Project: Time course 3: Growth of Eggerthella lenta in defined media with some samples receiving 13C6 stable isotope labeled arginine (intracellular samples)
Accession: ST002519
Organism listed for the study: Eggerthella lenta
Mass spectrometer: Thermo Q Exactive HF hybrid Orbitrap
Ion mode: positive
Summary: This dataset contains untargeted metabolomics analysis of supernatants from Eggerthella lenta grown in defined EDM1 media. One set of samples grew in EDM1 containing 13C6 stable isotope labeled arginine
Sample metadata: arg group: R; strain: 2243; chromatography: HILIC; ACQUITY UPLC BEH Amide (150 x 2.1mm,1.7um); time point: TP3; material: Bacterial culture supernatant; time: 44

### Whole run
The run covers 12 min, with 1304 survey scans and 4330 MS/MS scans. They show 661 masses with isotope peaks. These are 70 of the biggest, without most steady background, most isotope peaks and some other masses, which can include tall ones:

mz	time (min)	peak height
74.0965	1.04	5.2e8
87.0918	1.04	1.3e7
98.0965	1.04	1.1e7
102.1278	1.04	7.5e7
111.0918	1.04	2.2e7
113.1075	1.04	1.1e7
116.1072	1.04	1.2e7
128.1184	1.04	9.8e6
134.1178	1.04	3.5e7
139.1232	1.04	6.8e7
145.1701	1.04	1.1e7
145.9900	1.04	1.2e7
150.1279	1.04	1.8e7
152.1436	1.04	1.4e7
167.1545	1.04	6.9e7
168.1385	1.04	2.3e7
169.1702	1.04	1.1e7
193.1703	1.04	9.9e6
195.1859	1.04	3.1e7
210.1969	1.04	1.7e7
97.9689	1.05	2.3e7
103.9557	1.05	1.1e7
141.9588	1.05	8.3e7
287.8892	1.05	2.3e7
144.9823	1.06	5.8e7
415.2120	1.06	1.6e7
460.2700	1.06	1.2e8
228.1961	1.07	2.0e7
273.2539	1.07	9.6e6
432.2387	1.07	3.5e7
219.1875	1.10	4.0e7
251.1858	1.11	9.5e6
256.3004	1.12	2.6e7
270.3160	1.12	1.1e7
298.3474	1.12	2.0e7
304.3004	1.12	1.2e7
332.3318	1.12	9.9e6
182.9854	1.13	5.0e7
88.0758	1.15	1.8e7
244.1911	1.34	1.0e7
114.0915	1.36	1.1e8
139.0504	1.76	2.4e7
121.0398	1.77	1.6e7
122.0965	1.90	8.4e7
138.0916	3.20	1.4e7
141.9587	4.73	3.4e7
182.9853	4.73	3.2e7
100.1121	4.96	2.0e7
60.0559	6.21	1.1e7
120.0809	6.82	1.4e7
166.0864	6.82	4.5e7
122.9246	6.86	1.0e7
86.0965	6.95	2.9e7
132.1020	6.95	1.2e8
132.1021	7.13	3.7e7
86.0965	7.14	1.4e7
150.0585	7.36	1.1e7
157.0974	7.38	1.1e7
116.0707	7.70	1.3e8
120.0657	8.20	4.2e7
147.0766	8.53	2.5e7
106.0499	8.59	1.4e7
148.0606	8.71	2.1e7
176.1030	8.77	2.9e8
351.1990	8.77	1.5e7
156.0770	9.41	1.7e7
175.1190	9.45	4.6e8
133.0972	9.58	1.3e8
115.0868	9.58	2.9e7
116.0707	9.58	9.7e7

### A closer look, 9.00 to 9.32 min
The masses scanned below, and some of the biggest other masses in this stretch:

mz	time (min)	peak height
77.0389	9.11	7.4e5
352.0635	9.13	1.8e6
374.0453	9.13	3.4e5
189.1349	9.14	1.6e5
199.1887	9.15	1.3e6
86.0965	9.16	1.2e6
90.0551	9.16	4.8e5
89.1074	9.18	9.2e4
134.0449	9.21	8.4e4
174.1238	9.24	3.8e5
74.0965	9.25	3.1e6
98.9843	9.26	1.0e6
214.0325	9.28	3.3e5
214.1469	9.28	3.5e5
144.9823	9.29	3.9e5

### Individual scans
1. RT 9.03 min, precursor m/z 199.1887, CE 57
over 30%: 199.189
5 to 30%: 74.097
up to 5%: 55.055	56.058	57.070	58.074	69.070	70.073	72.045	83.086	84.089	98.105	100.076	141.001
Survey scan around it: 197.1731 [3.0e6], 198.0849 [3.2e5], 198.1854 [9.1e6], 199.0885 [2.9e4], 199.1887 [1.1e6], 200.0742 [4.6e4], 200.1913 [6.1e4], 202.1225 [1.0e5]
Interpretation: [M+H]+ of C12H23NO; best candidate, uncertain: Azacyclotridecan-2-one, O=C1CCCCCCCCCCCN1. What was isolated is the M+1 isotope of that ion. Estimated probability 0.56.

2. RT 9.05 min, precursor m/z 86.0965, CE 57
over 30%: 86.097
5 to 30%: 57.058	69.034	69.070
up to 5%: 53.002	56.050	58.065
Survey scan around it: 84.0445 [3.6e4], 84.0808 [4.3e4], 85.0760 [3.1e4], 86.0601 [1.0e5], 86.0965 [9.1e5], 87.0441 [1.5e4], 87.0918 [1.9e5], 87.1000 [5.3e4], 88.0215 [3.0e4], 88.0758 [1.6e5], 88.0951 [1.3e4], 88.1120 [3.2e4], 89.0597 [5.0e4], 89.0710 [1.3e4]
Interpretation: Losses from the precursor: NH3 to 69.070, C2H4 to 58.065. Assigned ions: 69.070 C5H9+, 58.065 C3H8N+, 56.050 C3H6N+. Likely formula C5H11N ([M+H]+, ion C5H12N+). Estimated probability 0.80.
Ranked candidates for C5H11N [M+H]+: 7% pentan-2-imine, CCCC(C)=N; 7% Piperidine, C1CCNCC1; 86% not listed

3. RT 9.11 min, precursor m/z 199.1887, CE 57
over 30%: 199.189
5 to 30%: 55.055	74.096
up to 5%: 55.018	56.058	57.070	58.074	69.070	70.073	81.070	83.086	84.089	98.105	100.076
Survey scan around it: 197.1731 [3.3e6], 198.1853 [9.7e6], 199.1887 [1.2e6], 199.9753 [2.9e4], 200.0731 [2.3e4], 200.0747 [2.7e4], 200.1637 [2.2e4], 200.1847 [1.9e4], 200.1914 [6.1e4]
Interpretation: [M+H]+ of C12H23NO; best candidate, uncertain: Azacyclotridecan-2-one, O=C1CCCCCCCCCCCN1. What was isolated is the M+1 isotope of that ion. Estimated probability 0.55.

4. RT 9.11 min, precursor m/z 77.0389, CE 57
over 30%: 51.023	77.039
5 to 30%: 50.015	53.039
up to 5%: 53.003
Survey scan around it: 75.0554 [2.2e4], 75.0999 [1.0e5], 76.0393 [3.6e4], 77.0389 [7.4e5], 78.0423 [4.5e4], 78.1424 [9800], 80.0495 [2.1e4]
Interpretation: Ion formula probably C6H5+. Possibly formed in the source. Estimated probability 0.67.

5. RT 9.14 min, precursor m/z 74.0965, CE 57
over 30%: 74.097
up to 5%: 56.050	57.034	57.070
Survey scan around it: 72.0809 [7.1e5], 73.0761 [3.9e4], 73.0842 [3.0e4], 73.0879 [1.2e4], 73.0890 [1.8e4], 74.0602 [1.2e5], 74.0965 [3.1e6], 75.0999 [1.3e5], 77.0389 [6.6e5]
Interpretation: Losses from the precursor: NH3 to 57.070. Ion formula probably C4H12N+.

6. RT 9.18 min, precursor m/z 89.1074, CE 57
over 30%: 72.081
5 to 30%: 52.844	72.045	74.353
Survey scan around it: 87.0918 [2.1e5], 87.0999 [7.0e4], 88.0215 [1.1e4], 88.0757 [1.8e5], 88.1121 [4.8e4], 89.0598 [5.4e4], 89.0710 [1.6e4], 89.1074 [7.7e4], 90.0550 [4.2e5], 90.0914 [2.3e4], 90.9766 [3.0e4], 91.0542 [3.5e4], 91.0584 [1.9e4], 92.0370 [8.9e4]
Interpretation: Losses from the precursor: NH3 to 72.081. [M+H]+ of C4H12N2: Putrescine, NCCCCN. Estimated probability 0.91. Likely class: Organonitrogen compounds.
Ranked candidates for C4H12N2 [M+H]+: 91% Putrescine, NCCCCN; 9% not listed

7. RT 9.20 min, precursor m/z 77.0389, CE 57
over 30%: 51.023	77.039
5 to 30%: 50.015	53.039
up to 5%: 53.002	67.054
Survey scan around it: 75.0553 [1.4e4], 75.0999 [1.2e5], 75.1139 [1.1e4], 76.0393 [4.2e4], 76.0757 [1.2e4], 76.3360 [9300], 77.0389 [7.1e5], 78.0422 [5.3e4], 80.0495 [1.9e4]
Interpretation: Composition C6H5+; not identified further. Possibly formed in the source. Estimated probability 0.91.

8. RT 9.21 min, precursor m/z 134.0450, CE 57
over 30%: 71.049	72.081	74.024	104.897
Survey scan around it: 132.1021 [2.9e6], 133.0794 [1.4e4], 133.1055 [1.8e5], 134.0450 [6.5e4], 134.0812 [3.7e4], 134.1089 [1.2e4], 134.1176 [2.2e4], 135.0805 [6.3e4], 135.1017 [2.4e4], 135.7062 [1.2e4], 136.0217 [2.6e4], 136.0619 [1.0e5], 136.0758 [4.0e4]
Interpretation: Losses from the precursor: C2H4O2 to 74.024. Likely formula C4H7NO4 ([M+H]+, ion C4H8NO4+). The spectrum may be mixed.

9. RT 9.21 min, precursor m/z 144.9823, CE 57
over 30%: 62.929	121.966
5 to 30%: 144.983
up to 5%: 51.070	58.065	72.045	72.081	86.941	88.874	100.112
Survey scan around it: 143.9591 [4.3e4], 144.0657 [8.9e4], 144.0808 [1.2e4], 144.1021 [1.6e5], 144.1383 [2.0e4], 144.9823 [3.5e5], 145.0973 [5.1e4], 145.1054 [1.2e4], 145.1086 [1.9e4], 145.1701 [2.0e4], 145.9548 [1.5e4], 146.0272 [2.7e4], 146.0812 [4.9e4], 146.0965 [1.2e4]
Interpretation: Likely inorganic or metal-containing ion. This scan alone may not settle the call. Estimated probability 0.78.

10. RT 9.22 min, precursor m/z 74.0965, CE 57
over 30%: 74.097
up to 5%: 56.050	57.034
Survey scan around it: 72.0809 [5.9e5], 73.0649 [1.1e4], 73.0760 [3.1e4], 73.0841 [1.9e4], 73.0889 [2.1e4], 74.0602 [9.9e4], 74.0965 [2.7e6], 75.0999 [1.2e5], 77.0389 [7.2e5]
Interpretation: Composition C4H12N+; not identified further.

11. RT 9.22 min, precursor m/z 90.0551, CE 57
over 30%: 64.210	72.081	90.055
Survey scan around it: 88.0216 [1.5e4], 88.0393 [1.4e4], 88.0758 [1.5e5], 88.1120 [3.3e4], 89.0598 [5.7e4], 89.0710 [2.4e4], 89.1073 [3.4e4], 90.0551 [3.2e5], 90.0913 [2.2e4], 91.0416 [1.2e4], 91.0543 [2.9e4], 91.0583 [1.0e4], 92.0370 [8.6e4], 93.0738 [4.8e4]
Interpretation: Ion formula probably C3H8NO2+. This scan alone may not settle the call. Some main peaks are unassigned, so the spectrum may be mixed.

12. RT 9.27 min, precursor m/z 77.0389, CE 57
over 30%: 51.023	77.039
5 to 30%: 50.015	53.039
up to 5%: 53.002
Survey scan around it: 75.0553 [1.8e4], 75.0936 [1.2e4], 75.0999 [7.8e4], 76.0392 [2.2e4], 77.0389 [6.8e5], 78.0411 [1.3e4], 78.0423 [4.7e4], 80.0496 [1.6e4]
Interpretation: Composition C6H5+; not identified further. Possibly formed in the source. Estimated probability 0.91.

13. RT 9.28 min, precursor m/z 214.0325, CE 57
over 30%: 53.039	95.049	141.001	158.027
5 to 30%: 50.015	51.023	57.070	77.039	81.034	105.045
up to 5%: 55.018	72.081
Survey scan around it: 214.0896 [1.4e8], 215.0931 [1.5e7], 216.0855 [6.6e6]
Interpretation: No formula scored well. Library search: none. The spectrum may be mixed.

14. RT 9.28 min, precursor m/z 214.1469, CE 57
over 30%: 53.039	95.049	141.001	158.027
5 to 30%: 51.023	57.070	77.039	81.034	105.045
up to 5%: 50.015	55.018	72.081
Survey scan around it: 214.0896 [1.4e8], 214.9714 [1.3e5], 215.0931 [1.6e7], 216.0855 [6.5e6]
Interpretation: No formula scored well. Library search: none. The spectrum may be mixed.

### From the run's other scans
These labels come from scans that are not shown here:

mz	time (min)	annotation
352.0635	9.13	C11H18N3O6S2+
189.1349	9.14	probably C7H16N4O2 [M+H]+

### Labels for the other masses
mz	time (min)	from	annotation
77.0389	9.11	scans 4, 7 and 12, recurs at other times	tentatively C6H5+ (perhaps background, or a peak's tail)
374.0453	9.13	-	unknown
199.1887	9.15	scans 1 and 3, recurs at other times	perhaps an isotope peak of C12H24NO+ (perhaps background, or a peak's tail)
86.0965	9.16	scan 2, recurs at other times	probably C5H11N [M+H]+ (perhaps background, or a peak's tail)
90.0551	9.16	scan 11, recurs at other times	tentatively C3H8NO2+ (the spectrum may be mixed) (perhaps background, or a peak's tail)
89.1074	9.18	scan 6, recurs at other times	Putrescine, C4H12N2 [M+H]+ (perhaps background, or a peak's tail)
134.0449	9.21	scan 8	probably C4H7NO4 [M+H]+ (the spectrum may be mixed)
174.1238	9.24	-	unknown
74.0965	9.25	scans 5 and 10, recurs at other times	tentatively C4H12N+ (perhaps background, or a peak's tail)
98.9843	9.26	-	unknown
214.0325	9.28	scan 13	unknown
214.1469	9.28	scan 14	unknown
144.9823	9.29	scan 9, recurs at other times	probably an inorganic or metal-containing ion (perhaps background, or a peak's tail)